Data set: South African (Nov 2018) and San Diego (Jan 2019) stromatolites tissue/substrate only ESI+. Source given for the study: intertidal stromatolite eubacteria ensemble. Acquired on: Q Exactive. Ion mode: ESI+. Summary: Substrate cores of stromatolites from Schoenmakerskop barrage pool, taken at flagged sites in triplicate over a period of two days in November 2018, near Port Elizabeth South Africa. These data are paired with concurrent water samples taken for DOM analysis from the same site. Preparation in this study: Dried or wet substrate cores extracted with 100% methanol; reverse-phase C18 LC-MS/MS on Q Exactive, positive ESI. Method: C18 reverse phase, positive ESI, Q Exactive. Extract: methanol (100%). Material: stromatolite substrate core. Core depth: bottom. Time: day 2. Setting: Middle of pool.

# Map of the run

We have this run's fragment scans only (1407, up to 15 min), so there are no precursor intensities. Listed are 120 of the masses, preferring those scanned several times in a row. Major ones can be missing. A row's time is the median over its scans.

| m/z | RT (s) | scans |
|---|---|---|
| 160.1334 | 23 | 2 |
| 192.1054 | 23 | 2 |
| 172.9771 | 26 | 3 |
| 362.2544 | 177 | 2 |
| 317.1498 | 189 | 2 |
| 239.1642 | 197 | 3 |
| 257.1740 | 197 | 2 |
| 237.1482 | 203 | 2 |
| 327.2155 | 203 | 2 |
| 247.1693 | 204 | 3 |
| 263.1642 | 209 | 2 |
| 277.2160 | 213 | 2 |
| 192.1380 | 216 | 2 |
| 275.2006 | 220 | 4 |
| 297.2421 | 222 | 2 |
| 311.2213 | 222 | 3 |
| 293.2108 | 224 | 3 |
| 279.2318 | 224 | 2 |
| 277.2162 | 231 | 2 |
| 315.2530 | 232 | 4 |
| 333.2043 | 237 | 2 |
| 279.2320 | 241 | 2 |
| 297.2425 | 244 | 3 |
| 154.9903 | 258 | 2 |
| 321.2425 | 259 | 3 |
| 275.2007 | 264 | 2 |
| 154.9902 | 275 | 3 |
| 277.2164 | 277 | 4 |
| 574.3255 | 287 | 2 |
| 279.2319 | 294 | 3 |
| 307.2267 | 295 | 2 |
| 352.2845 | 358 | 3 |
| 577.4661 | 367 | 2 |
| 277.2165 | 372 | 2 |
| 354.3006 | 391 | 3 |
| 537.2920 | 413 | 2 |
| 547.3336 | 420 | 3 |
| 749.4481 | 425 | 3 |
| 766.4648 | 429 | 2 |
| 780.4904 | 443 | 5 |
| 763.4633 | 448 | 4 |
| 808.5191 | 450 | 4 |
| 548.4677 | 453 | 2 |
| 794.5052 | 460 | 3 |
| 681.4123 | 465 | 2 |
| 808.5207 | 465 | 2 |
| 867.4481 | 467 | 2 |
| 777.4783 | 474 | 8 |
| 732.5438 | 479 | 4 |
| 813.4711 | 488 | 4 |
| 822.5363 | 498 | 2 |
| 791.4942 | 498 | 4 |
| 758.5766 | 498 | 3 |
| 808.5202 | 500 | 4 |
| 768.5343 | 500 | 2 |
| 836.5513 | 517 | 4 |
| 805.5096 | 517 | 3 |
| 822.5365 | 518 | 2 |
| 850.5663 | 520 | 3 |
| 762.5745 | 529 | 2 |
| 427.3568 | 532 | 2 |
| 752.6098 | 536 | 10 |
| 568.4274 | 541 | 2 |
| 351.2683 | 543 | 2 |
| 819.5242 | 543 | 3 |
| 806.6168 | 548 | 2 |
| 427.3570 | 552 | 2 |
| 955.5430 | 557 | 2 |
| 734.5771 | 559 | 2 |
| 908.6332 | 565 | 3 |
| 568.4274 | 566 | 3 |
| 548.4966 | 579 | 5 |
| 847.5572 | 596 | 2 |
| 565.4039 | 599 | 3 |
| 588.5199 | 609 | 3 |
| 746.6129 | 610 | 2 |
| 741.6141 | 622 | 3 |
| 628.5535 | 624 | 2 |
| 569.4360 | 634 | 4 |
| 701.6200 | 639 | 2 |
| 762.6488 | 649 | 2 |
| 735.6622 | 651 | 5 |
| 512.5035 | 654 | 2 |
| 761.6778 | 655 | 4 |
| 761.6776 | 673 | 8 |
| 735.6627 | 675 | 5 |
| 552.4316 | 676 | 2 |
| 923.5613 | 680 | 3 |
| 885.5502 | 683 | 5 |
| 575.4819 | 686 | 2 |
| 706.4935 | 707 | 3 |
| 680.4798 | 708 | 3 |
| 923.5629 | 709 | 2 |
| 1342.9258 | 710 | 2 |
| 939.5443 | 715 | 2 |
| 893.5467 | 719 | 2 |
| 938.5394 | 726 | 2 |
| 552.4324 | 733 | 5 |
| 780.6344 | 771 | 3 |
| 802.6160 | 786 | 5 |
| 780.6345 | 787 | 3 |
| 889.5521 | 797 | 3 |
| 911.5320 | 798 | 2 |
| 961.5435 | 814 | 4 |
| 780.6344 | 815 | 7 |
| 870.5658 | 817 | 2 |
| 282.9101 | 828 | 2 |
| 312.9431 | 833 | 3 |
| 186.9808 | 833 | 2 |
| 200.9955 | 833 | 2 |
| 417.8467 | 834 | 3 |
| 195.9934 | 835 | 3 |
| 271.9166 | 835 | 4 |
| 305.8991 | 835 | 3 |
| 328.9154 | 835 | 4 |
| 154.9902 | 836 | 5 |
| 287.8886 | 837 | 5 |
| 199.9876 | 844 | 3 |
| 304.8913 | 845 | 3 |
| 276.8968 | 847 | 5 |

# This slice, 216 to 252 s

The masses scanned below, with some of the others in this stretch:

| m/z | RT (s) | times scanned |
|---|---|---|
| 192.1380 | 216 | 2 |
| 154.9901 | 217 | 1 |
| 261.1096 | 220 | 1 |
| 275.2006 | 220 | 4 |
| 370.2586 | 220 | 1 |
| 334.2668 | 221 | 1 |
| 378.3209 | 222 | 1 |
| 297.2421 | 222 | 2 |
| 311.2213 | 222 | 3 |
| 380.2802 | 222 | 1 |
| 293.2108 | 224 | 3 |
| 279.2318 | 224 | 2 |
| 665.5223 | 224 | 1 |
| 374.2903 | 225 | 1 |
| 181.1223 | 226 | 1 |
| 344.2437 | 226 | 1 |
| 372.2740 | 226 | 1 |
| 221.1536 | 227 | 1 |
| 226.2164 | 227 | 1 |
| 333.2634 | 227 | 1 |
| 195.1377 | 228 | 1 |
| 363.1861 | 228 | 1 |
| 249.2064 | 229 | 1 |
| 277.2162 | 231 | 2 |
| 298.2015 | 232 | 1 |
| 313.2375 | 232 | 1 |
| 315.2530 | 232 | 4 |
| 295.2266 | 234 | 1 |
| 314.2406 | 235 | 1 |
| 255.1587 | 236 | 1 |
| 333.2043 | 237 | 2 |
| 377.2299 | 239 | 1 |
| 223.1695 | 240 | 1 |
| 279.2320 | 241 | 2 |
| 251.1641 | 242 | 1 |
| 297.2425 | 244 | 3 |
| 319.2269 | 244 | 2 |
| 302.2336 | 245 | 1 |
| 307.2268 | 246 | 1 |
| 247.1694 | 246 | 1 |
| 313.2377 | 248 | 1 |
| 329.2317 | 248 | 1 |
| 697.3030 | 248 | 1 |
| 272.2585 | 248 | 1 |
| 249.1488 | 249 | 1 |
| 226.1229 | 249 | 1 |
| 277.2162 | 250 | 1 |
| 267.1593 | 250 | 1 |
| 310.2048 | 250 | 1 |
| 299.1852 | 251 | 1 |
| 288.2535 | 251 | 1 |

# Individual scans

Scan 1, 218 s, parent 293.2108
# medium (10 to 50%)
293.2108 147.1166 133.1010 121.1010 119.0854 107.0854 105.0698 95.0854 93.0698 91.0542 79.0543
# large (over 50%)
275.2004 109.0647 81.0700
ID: The ion is C18H29O3+.
Peak formulas, by exact mass:
  m/z 79.0543 C6H7+
  m/z 81.0700 C6H9+
  m/z 91.0542 C7H7+
  m/z 93.0698 C7H9+
  m/z 95.0854 C7H11+
  m/z 105.0698 C8H9+
  m/z 107.0854 C8H11+
  m/z 109.0647 C7H9O+
  m/z 119.0854 C9H11+
  m/z 121.1010 C9H13+
  m/z 133.1010 C10H13+
  m/z 147.1166 C11H15+
  m/z 275.2004 C18H27O2+ loss of H2O
  m/z 293.2108 C18H29O3+ precursor

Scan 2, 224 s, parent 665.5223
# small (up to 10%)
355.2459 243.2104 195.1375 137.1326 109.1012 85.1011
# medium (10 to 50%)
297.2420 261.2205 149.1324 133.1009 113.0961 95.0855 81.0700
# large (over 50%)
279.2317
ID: Tentative composition C35H74N2O7P+. This spectrum alone may not be enough to confirm it.
Peak formulas, by exact mass:
  m/z 81.0700 C6H9+
  m/z 85.1011 C6H13+
  m/z 95.0855 C7H11+
  m/z 109.1012 C8H13+
  m/z 113.0961 C7H13O+
  m/z 133.1009 C10H13+
  m/z 137.1326 C10H17+
  m/z 149.1324 C11H17+
  m/z 195.1375 C12H19O2+
  m/z 243.2104 C18H27+
  m/z 261.2205 C18H29O+
  m/z 279.2317 C18H31O2+
  m/z 297.2420 C18H33O3+

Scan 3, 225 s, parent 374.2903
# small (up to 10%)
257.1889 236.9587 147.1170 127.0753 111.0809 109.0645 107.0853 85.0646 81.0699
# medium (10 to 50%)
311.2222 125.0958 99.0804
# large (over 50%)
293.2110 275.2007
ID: Tentative composition C20H40NO5+. This scan alone may not settle the call.
Peak formulas, by exact mass:
  m/z 81.0699 C6H9+
  m/z 85.0646 C5H9O+
  m/z 99.0804 C6H11O+
  m/z 107.0853 C8H11+
  m/z 109.0645 C7H9O+
  m/z 111.0809 C7H11O+
  m/z 125.0958 C8H13O+
  m/z 127.0753 C7H11O2+
  m/z 147.1170 C11H15+
  m/z 257.1889 C18H25O+
  m/z 275.2007 C18H27O2+
  m/z 293.2110 C18H29O3+
  m/z 311.2222 C18H31O4+

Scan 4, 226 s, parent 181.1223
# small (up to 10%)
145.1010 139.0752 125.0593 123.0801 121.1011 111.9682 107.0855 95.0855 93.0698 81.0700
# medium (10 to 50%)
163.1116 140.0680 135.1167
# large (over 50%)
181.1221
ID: Likely Dihydroactinidiolide, CC1(C)CCCC2(C)OC(=O)C=C12 (C11H16O2, [M+H]+). Likely class: Benzofurans.
Candidates for C11H16O2 [M+H]+, with the chance of each:
  Dihydroactinidiolide, CC1(C)CCCC2(C)OC(=O)C=C12 0.82
  other 0.18
Peak formulas, by exact mass:
  m/z 81.0700 C6H9+
  m/z 93.0698 C7H9+ loss of C4H8O2
  m/z 95.0855 C7H11+ loss of C4H6O2
  m/z 107.0855 C8H11+ loss of C3H6O2
  m/z 121.1011 C9H13+ loss of C2H4O2
  m/z 123.0801 C8H11O+ loss of C3H6O
  m/z 125.0593 C7H9O2+ loss of C4H8
  m/z 135.1167 C10H15+ loss of CH2O2
  m/z 139.0752 C8H11O2+ loss of C3H6
  m/z 145.1010 C11H13+ loss of 2 H2O
  m/z 163.1116 C11H15O+ loss of H2O
  m/z 181.1221 C11H17O2+ precursor

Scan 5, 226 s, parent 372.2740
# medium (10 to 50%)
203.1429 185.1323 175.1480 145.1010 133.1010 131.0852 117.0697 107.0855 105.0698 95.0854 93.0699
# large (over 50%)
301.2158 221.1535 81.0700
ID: C20H38NO5+; most likely C20H34O5 as [M+NH4]+. No structure assigned.
Candidates for C20H34O5 [M+NH4]+, with the chance of each:
  alprostadil, CCCCCC(O)C=CC1C(O)CC(=O)C1CCCCCCC(=O)O 0.08
  Prostaglandin H1, CCCCCC(O)C=CC1C2CC(OO2)C1CCCCCCC(=O)O 0.07
  CCC(O)C=CC1C(O)CC(O)C1CC=CCCCCCCC(=O)O 0.06
  other 0.79
Peak formulas, by exact mass:
  m/z 81.0700 C6H9+
  m/z 93.0699 C7H9+
  m/z 95.0854 C7H11+
  m/z 105.0698 C8H9+
  m/z 107.0855 C8H11+
  m/z 117.0697 C9H9+
  m/z 131.0852 C10H11+
  m/z 133.1010 C10H13+
  m/z 145.1010 C11H13+
  m/z 175.1480 C13H19+
  m/z 185.1323 C14H17+
  m/z 203.1429 C14H19O+
  m/z 301.2158 C20H29O2+

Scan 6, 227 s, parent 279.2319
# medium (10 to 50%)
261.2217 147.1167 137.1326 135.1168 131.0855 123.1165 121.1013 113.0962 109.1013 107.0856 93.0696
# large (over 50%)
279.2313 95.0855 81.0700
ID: Level 3: C18H30O2 | [M+H]+ | FA 18:3 or isomer.
Peak formulas, by exact mass:
  m/z 81.0700 C6H9+
  m/z 93.0696 C7H9+
  m/z 95.0855 C7H11+
  m/z 107.0856 C8H11+
  m/z 109.1013 C8H13+
  m/z 121.1013 C9H13+
  m/z 123.1165 C9H15+
  m/z 131.0855 C10H11+
  m/z 135.1168 C10H15+
  m/z 137.1326 C10H17+
  m/z 147.1167 C11H15+
  m/z 261.2217 C18H29O+ loss of H2O
  m/z 279.2313 C18H31O2+ precursor

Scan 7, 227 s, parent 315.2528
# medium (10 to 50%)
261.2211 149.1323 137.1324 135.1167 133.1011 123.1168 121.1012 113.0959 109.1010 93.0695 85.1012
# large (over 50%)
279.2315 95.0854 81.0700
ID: C18H35O4+; most likely C18H34O4 as [M+H]+. No structure assigned.
Candidates for C18H34O4 [M+H]+, with the chance of each:
  18-hydroxy-(9,10)-epoxy-octadecanoate, O=C(O)CCCCCCCC1OC1CCCCCCCCO 0.10
  other 0.90
Peak formulas, by exact mass:
  m/z 81.0700 C6H9+
  m/z 85.1012 C6H13+
  m/z 93.0695 C7H9+
  m/z 95.0854 C7H11+
  m/z 109.1010 C8H13+
  m/z 113.0959 C7H13O+
  m/z 121.1012 C9H13+
  m/z 123.1168 C9H15+
  m/z 133.1011 C10H13+
  m/z 135.1167 C10H15+
  m/z 137.1324 C10H17+
  m/z 149.1323 C11H17+
  m/z 261.2211 C18H29O+ loss of 3 H2O
  m/z 279.2315 C18H31O2+ loss of 2 H2O

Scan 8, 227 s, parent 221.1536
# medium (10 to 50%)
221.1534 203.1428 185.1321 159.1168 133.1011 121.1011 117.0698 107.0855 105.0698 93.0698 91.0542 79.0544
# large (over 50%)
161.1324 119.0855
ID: The ion is C14H21O2+.
Peak formulas, by exact mass:
  m/z 79.0544 C6H7+
  m/z 91.0542 C7H7+
  m/z 93.0698 C7H9+
  m/z 105.0698 C8H9+
  m/z 107.0855 C8H11+
  m/z 117.0698 C9H9+
  m/z 119.0855 C9H11+
  m/z 121.1011 C9H13+
  m/z 133.1011 C10H13+ loss of C4H8O2
  m/z 159.1168 C12H15+ loss of C2H6O2
  m/z 161.1324 C12H17+ loss of C2H4O2
  m/z 185.1321 C14H17+ loss of 2 H2O
  m/z 203.1428 C14H19O+ loss of H2O
  m/z 221.1534 C14H21O2+ precursor

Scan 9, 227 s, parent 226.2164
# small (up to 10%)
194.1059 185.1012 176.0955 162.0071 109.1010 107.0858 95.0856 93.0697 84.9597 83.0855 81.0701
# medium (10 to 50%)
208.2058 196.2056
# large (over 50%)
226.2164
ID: The ion is C14H28NO+.
Peak formulas, by exact mass:
  m/z 81.0701 C6H9+
  m/z 83.0855 C6H11+
  m/z 93.0697 C7H9+
  m/z 95.0856 C7H11+
  m/z 107.0858 C8H11+
  m/z 109.1010 C8H13+
  m/z 196.2056 C13H26N+ loss of CH2O
  m/z 208.2058 C14H26N+ loss of H2O
  m/z 226.2164 C14H28NO+ precursor

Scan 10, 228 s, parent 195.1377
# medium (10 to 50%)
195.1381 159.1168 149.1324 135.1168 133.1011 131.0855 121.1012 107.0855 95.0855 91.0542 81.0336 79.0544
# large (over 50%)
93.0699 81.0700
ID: The ion is C12H19O2+.
Peak formulas, by exact mass:
  m/z 79.0544 C6H7+
  m/z 81.0336 C5H5O+
  m/z 81.0700 C6H9+
  m/z 91.0542 C7H7+
  m/z 93.0699 C7H9+
  m/z 95.0855 C7H11+
  m/z 107.0855 C8H11+ loss of C4H8O2
  m/z 121.1012 C9H13+ loss of C3H6O2
  m/z 131.0855 C10H11+
  m/z 133.1011 C10H13+ loss of C2H6O2
  m/z 135.1168 C10H15+ loss of C2H4O2
  m/z 149.1324 C11H17+ loss of CH2O2
  m/z 159.1168 C12H15+ loss of 2 H2O
  m/z 195.1381 C12H19O2+ precursor

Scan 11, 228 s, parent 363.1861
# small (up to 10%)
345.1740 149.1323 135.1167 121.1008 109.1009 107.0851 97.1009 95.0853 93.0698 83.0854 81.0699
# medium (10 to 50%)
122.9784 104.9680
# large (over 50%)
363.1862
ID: Low-mass fragments fit 149.1323 C11H17+, 135.1167 C10H15+, 121.1008 C9H13+, 109.1009 C8H13+, 107.0851 C8H11+, 97.1009 C7H13+, 95.0853 C7H11+, 93.0698 C7H9+, 83.0854 C6H11+, 81.0699 C6H9+.

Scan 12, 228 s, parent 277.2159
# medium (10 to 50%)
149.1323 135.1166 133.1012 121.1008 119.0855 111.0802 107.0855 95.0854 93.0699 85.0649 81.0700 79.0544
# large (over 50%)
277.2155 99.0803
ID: The ion is C18H29O2+.
Peak formulas, by exact mass:
  m/z 79.0544 C6H7+
  m/z 81.0700 C6H9+
  m/z 85.0649 C5H9O+
  m/z 93.0699 C7H9+
  m/z 95.0854 C7H11+
  m/z 99.0803 C6H11O+
  m/z 107.0855 C8H11+
  m/z 111.0802 C7H11O+
  m/z 119.0855 C9H11+
  m/z 121.1008 C9H13+
  m/z 133.1012 C10H13+
  m/z 135.1166 C10H15+
  m/z 149.1323 C11H17+
  m/z 277.2155 C18H29O2+ precursor

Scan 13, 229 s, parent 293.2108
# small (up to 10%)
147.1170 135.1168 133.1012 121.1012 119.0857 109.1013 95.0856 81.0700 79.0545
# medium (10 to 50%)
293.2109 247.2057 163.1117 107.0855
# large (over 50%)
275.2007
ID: The ion is C18H29O3+.
Peak formulas, by exact mass:
  m/z 79.0545 C6H7+
  m/z 81.0700 C6H9+
  m/z 95.0856 C7H11+
  m/z 107.0855 C8H11+
  m/z 109.1013 C8H13+
  m/z 119.0857 C9H11+
  m/z 121.1012 C9H13+
  m/z 133.1012 C10H13+
  m/z 135.1168 C10H15+
  m/z 147.1170 C11H15+
  m/z 163.1117 C11H15O+
  m/z 247.2057 C17H27O+ loss of CH2O2
  m/z 275.2007 C18H27O2+ loss of H2O
  m/z 293.2109 C18H29O3+ precursor

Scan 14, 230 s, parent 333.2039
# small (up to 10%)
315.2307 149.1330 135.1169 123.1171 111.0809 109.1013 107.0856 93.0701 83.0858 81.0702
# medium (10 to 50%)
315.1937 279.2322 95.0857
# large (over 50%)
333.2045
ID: The ion is C18H30NaO4+. This ion alone may not settle the call.
Peak formulas, by exact mass:
  m/z 81.0702 C6H9+
  m/z 83.0858 C6H11+
  m/z 93.0701 C7H9+
  m/z 95.0857 C7H11+
  m/z 107.0856 C8H11+
  m/z 109.1013 C8H13+
  m/z 111.0809 C7H11O+
  m/z 123.1171 C9H15+
  m/z 135.1169 C10H15+
  m/z 149.1330 C11H17+
  m/z 315.1937 C18H28NaO3+ loss of H2O
  m/z 333.2045 C18H30NaO4+ precursor

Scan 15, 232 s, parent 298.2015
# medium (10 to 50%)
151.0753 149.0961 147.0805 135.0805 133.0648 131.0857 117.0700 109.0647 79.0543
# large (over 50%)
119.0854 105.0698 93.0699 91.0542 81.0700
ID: The ion is C16H28NO4+.
Peak formulas, by exact mass:
  m/z 79.0543 C6H7+
  m/z 81.0700 C6H9+
  m/z 91.0542 C7H7+
  m/z 93.0699 C7H9+
  m/z 105.0698 C8H9+
  m/z 109.0647 C7H9O+
  m/z 117.0700 C9H9+
  m/z 119.0854 C9H11+
  m/z 131.0857 C10H11+
  m/z 133.0648 C9H9O+
  m/z 135.0805 C9H11O+
  m/z 147.0805 C10H11O+
  m/z 149.0961 C10H13O+
  m/z 151.0753 C9H11O2+

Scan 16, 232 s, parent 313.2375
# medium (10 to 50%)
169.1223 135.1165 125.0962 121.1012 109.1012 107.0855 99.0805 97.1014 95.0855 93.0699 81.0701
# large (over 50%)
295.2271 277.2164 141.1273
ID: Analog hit: FA 18:2;O3 | [M+H-H2O]+ | delta +2.0157 | +H2. Ion formula C18H33O4+. The scaffold is a hypothesis.
Peak formulas, by exact mass:
  m/z 81.0701 C6H9+
  m/z 93.0699 C7H9+
  m/z 95.0855 C7H11+
  m/z 97.1014 C7H13+
  m/z 99.0805 C6H11O+
  m/z 107.0855 C8H11+
  m/z 109.1012 C8H13+
  m/z 121.1012 C9H13+
  m/z 125.0962 C8H13O+
  m/z 135.1165 C10H15+
  m/z 277.2164 C18H29O2+ loss of 2 H2O
  m/z 295.2271 C18H31O3+ loss of H2O

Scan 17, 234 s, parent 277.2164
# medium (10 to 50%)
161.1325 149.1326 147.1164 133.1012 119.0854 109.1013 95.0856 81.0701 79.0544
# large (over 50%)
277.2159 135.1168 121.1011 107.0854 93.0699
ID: The ion is C18H29O2+.
Peak formulas, by exact mass:
  m/z 79.0544 C6H7+
  m/z 81.0701 C6H9+
  m/z 93.0699 C7H9+
  m/z 95.0856 C7H11+
  m/z 107.0854 C8H11+
  m/z 109.1013 C8H13+
  m/z 119.0854 C9H11+
  m/z 121.1011 C9H13+
  m/z 133.1012 C10H13+
  m/z 135.1168 C10H15+
  m/z 147.1164 C11H15+
  m/z 149.1326 C11H17+
  m/z 161.1325 C12H17+
  m/z 277.2159 C18H29O2+ precursor

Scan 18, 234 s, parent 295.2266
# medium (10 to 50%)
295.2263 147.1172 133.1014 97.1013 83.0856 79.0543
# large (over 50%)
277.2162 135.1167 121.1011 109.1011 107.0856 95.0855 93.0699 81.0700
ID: The ion is C18H31O3+.
Peak formulas, by exact mass:
  m/z 79.0543 C6H7+
  m/z 81.0700 C6H9+
  m/z 83.0856 C6H11+
  m/z 93.0699 C7H9+
  m/z 95.0855 C7H11+
  m/z 97.1013 C7H13+
  m/z 107.0856 C8H11+
  m/z 109.1011 C8H13+
  m/z 121.1011 C9H13+
  m/z 133.1014 C10H13+
  m/z 135.1167 C10H15+
  m/z 147.1172 C11H15+
  m/z 277.2162 C18H29O2+ loss of H2O
  m/z 295.2263 C18H31O3+ precursor

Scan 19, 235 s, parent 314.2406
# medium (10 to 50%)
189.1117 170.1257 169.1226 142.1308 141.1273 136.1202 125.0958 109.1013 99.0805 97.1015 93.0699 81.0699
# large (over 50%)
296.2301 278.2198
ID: The ion is C18H33O4+. What was isolated is the M+1 isotope of that ion.

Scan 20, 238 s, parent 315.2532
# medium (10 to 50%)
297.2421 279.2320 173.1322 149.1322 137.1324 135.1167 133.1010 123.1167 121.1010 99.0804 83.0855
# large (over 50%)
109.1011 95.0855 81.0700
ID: C18H35O4+; most likely C18H34O4 as [M+H]+. No structure assigned.
Candidates for C18H34O4 [M+H]+, with the chance of each:
  18-hydroxy-(9,10)-epoxy-octadecanoate, O=C(O)CCCCCCCC1OC1CCCCCCCCO 0.10
  other 0.90
Peak formulas, by exact mass:
  m/z 81.0700 C6H9+
  m/z 83.0855 C6H11+
  m/z 95.0855 C7H11+
  m/z 99.0804 C6H11O+
  m/z 109.1011 C8H13+
  m/z 121.1010 C9H13+
  m/z 123.1167 C9H15+
  m/z 133.1010 C10H13+
  m/z 135.1167 C10H15+
  m/z 137.1324 C10H17+
  m/z 149.1322 C11H17+
  m/z 173.1322 C13H17+
  m/z 279.2320 C18H31O2+ loss of 2 H2O
  m/z 297.2421 C18H33O3+ loss of H2O

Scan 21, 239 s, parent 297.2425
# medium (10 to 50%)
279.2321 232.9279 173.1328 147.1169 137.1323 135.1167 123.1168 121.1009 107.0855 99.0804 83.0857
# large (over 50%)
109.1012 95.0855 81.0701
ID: The ion is C18H33O3+.
Peak formulas, by exact mass:
  m/z 81.0701 C6H9+
  m/z 83.0857 C6H11+
  m/z 95.0855 C7H11+
  m/z 99.0804 C6H11O+
  m/z 107.0855 C8H11+
  m/z 109.1012 C8H13+
  m/z 121.1009 C9H13+
  m/z 123.1168 C9H15+
  m/z 135.1167 C10H15+
  m/z 137.1323 C10H17+
  m/z 147.1169 C11H15+
  m/z 279.2321 C18H31O2+ loss of H2O

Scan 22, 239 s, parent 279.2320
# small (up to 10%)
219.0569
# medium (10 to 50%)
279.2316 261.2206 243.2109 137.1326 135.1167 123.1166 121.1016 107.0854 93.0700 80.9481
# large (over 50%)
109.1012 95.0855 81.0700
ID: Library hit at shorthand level: FA 18:3 | C18H30O2 | [M+H]+.
Peak formulas, by exact mass:
  m/z 81.0700 C6H9+
  m/z 93.0700 C7H9+
  m/z 95.0855 C7H11+
  m/z 107.0854 C8H11+
  m/z 109.1012 C8H13+
  m/z 121.1016 C9H13+
  m/z 123.1166 C9H15+
  m/z 135.1167 C10H15+
  m/z 137.1326 C10H17+
  m/z 243.2109 C18H27+ loss of 2 H2O
  m/z 261.2206 C18H29O+ loss of H2O
  m/z 279.2316 C18H31O2+ precursor

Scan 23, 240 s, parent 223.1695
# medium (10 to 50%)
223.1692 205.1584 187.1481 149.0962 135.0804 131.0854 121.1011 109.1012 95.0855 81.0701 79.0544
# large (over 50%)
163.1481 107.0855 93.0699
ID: The ion is C14H23O2+.
Peak formulas, by exact mass:
  m/z 79.0544 C6H7+
  m/z 81.0701 C6H9+
  m/z 93.0699 C7H9+
  m/z 95.0855 C7H11+
  m/z 107.0855 C8H11+
  m/z 109.1012 C8H13+
  m/z 121.1011 C9H13+
  m/z 135.0804 C9H11O+ loss of C5H12O
  m/z 149.0962 C10H13O+ loss of C4H10O
  m/z 163.1481 C12H19+ loss of C2H4O2
  m/z 187.1481 C14H19+ loss of 2 H2O
  m/z 205.1584 C14H21O+ loss of H2O
  m/z 223.1692 C14H23O2+ precursor

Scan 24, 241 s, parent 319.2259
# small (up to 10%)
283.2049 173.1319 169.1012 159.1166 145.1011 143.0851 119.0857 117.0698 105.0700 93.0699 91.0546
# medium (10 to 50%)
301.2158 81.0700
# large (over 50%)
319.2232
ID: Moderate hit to PGB1, CCCCCC(O)C=CC1=C(CCCCCCC(=O)O)C(=O)CC1; C20H32O4 as [M+H-H2O]+. The formula is firmer than the structure.
Peak formulas, by exact mass:
  m/z 81.0700 C6H9+
  m/z 91.0546 C7H7+
  m/z 93.0699 C7H9+
  m/z 105.0700 C8H9+
  m/z 117.0698 C9H9+
  m/z 119.0857 C9H11+
  m/z 143.0851 C11H11+
  m/z 145.1011 C11H13+
  m/z 159.1166 C12H15+
  m/z 169.1012 C13H13+
  m/z 283.2049 C20H27O+ loss of 2 H2O
  m/z 301.2158 C20H29O2+ loss of H2O
  m/z 319.2232 C20H31O3+ precursor

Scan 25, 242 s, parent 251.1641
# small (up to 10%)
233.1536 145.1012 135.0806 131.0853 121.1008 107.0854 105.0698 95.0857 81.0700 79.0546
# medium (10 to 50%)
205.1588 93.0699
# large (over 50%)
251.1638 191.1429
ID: The ion is C15H23O3+.
Peak formulas, by exact mass:
  m/z 79.0546 C6H7+
  m/z 81.0700 C6H9+
  m/z 93.0699 C7H9+
  m/z 95.0857 C7H11+
  m/z 105.0698 C8H9+
  m/z 107.0854 C8H11+
  m/z 121.1008 C9H13+
  m/z 131.0853 C10H11+
  m/z 135.0806 C9H11O+
  m/z 145.1012 C11H13+
  m/z 191.1429 C13H19O+ loss of C2H4O2
  m/z 205.1588 C14H21O+ loss of CH2O2
  m/z 233.1536 C15H21O2+ loss of H2O
  m/z 251.1638 C15H23O3+ precursor

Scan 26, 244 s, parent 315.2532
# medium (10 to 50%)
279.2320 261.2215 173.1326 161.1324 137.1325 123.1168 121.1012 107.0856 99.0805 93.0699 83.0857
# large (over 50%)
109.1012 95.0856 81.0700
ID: C18H35O4+; most likely C18H34O4 as [M+H]+. No structure assigned.
Candidates for C18H34O4 [M+H]+, with the chance of each:
  18-hydroxy-(9,10)-epoxy-octadecanoate, O=C(O)CCCCCCCC1OC1CCCCCCCCO 0.10
  other 0.90
Peak formulas, by exact mass:
  m/z 81.0700 C6H9+
  m/z 83.0857 C6H11+
  m/z 93.0699 C7H9+
  m/z 95.0856 C7H11+
  m/z 99.0805 C6H11O+
  m/z 107.0856 C8H11+
  m/z 109.1012 C8H13+
  m/z 121.1012 C9H13+
  m/z 123.1168 C9H15+
  m/z 137.1325 C10H17+
  m/z 161.1324 C12H17+
  m/z 173.1326 C13H17+
  m/z 261.2215 C18H29O+ loss of 3 H2O
  m/z 279.2320 C18H31O2+ loss of 2 H2O

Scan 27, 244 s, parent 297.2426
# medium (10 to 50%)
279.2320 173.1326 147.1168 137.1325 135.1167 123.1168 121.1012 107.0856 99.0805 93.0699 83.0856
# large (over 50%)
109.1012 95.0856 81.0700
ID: The ion is C18H33O3+.
Peak formulas, by exact mass:
  m/z 81.0700 C6H9+
  m/z 83.0856 C6H11+
  m/z 93.0699 C7H9+
  m/z 95.0856 C7H11+
  m/z 99.0805 C6H11O+
  m/z 107.0856 C8H11+
  m/z 109.1012 C8H13+
  m/z 121.1012 C9H13+
  m/z 123.1168 C9H15+
  m/z 135.1167 C10H15+
  m/z 137.1325 C10H17+
  m/z 147.1168 C11H15+
  m/z 279.2320 C18H31O2+ loss of H2O

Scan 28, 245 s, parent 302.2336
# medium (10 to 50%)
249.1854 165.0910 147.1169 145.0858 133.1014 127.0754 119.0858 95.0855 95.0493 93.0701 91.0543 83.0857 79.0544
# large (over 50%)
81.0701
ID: C16H32NO4+; most likely C16H28O4 as [M+NH4]+. No structure assigned.
Peak formulas, by exact mass:
  m/z 79.0544 C6H7+
  m/z 81.0701 C6H9+
  m/z 83.0857 C6H11+
  m/z 91.0543 C7H7+
  m/z 93.0701 C7H9+
  m/z 95.0493 C6H7O+
  m/z 95.0855 C7H11+
  m/z 119.0858 C9H11+
  m/z 127.0754 C7H11O2+
  m/z 133.1014 C10H13+
  m/z 145.0858 C7H13O3+
  m/z 147.1169 C11H15+
  m/z 165.0910 C10H13O2+
  m/z 249.1854 C16H25O2+ loss of 2 H2O + NH3

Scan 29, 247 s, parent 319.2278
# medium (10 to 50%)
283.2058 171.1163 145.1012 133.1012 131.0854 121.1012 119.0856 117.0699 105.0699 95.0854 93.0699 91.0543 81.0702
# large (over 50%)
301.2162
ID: The ion is C20H31O3+.
Peak formulas, by exact mass:
  m/z 81.0702 C6H9+
  m/z 91.0543 C7H7+
  m/z 93.0699 C7H9+
  m/z 95.0854 C7H11+
  m/z 105.0699 C8H9+
  m/z 117.0699 C9H9+
  m/z 119.0856 C9H11+
  m/z 121.1012 C9H13+
  m/z 131.0854 C10H11+
  m/z 133.1012 C10H13+
  m/z 145.1012 C11H13+
  m/z 171.1163 C13H15+
  m/z 283.2058 C20H27O+ loss of 2 H2O
  m/z 301.2162 C20H29O2+ loss of H2O

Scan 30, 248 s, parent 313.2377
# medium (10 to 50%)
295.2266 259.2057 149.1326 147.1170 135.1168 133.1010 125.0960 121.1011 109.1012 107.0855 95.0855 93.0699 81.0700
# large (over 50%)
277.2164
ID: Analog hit: FA 18:2;O3 | [M+H-H2O]+ | delta +2.0157 | +H2. That gives C18H33O4+. Most simply two more hydrogens (a reduced form), position undetermined. The scaffold is a hypothesis.
Peak formulas, by exact mass:
  m/z 81.0700 C6H9+
  m/z 93.0699 C7H9+
  m/z 95.0855 C7H11+
  m/z 107.0855 C8H11+
  m/z 109.1012 C8H13+
  m/z 121.1011 C9H13+
  m/z 125.0960 C8H13O+
  m/z 133.1010 C10H13+
  m/z 135.1168 C10H15+
  m/z 147.1170 C11H15+
  m/z 149.1326 C11H17+
  m/z 259.2057 C18H27O+ loss of 3 H2O
  m/z 277.2164 C18H29O2+ loss of 2 H2O
  m/z 295.2266 C18H31O3+ loss of H2O

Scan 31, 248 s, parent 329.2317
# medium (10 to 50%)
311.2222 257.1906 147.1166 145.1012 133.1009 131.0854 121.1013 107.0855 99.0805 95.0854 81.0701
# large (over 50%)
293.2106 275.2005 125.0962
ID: The ion is C18H33O5+. Likely class: Fatty Acyls.
Peak formulas, by exact mass:
  m/z 81.0701 C6H9+
  m/z 95.0854 C7H11+
  m/z 99.0805 C6H11O+
  m/z 107.0855 C8H11+
  m/z 121.1013 C9H13+
  m/z 125.0962 C8H13O+
  m/z 131.0854 C10H11+
  m/z 133.1009 C10H13+
  m/z 145.1012 C11H13+
  m/z 147.1166 C11H15+
  m/z 257.1906 C18H25O+
  m/z 275.2005 C18H27O2+ loss of 3 H2O
  m/z 293.2106 C18H29O3+ loss of 2 H2O
  m/z 311.2222 C18H31O4+ loss of H2O

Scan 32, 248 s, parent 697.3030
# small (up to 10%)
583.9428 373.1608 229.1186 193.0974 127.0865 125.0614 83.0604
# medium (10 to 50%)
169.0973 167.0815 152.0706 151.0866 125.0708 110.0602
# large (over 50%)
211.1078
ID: Formula candidates: C29H49N2O17+ 0.55. Assuming C29H49N2O17+: peaks explained: 373.1608 C16H25N2O8+, 229.1186 C10H17N2O4+, 211.1078 C10H15N2O3+, 193.0974 C10H13N2O2+, 169.0973 C8H13N2O2+, 167.0815 C8H11N2O2+, 152.0706 C8H10NO2+, 151.0866 C8H11N2O+, 127.0865 C6H11N2O+, 125.0708 C6H9N2O+, 110.0602 C6H8NO+.

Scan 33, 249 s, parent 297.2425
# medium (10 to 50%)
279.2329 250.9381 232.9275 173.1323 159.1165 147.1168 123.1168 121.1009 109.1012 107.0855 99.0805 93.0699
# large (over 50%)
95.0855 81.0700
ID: The ion is C18H33O3+.
Peak formulas, by exact mass:
  m/z 81.0700 C6H9+
  m/z 93.0699 C7H9+
  m/z 95.0855 C7H11+
  m/z 99.0805 C6H11O+
  m/z 107.0855 C8H11+
  m/z 109.1012 C8H13+
  m/z 121.1009 C9H13+
  m/z 123.1168 C9H15+
  m/z 147.1168 C11H15+
  m/z 159.1165 C12H15+
  m/z 279.2329 C18H31O2+ loss of H2O

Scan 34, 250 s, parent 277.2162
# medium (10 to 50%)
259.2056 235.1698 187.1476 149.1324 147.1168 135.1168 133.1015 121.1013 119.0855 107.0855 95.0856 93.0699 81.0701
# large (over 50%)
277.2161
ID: The ion is C18H29O2+.
Peak formulas, by exact mass:
  m/z 81.0701 C6H9+
  m/z 93.0699 C7H9+
  m/z 95.0856 C7H11+
  m/z 107.0855 C8H11+
  m/z 119.0855 C9H11+
  m/z 121.1013 C9H13+
  m/z 133.1015 C10H13+
  m/z 135.1168 C10H15+
  m/z 147.1168 C11H15+
  m/z 149.1324 C11H17+
  m/z 187.1476 C14H19+ loss of C4H10O2
  m/z 235.1698 C15H23O2+ loss of C3H6
  m/z 259.2056 C18H27O+ loss of H2O
  m/z 277.2161 C18H29O2+ precursor

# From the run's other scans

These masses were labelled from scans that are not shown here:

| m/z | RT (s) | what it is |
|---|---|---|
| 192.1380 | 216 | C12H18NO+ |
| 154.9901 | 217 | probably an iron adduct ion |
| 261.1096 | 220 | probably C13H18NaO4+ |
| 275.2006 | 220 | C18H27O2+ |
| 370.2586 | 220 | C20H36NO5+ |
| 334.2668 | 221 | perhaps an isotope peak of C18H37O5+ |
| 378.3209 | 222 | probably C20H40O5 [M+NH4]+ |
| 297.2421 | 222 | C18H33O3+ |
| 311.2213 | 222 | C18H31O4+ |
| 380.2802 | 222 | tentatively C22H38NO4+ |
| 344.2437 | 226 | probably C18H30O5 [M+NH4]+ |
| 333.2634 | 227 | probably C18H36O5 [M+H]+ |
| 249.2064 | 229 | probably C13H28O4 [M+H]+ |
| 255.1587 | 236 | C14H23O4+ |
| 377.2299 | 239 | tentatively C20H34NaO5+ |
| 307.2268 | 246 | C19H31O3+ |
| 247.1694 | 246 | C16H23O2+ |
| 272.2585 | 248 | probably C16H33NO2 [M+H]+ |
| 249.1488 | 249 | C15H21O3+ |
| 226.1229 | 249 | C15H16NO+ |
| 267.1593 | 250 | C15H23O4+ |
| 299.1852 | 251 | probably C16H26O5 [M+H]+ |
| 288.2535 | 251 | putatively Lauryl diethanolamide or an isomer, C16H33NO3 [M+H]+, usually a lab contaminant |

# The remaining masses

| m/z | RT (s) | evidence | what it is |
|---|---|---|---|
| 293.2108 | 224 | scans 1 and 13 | C18H29O3+ |
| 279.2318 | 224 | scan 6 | tentatively FA 18:3 or an isomer, C18H30O2 [M+H]+ |
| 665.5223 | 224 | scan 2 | tentatively C35H74N2O7P+ |
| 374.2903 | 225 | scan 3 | tentatively C20H40NO5+ |
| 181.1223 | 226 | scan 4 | likely Dihydroactinidiolide, C11H16O2 [M+H]+ |
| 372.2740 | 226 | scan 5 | probably C20H34O5 [M+NH4]+ |
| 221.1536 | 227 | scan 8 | C14H21O2+ |
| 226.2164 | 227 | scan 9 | C14H28NO+ |
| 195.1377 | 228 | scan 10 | C12H19O2+ |
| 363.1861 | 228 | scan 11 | unknown |
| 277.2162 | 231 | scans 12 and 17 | C18H29O2+ |
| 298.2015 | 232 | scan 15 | C16H28NO4+ |
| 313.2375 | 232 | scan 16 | C18H33O4+ |
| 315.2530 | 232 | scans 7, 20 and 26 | probably C18H34O4 [M+H]+ |
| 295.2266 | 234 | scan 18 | C18H31O3+ |
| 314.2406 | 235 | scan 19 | perhaps an isotope peak of C18H33O4+ |
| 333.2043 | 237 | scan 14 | probably C18H30NaO4+ |
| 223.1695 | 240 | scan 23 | C14H23O2+ |
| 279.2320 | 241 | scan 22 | putatively FA 18:3, C18H30O2 [M+H]+ |
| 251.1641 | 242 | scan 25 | C15H23O3+ |
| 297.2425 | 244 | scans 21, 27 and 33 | C18H33O3+ |
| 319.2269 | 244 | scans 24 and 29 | tentatively PGB1 or an isomer, C20H32O4 [M+H-H2O]+ |
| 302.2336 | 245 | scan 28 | probably C16H28O4 [M+NH4]+ |
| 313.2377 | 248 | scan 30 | C18H33O4+ |
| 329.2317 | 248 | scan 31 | C18H33O5+ |
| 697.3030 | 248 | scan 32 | unknown |
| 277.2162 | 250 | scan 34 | C18H29O2+ |
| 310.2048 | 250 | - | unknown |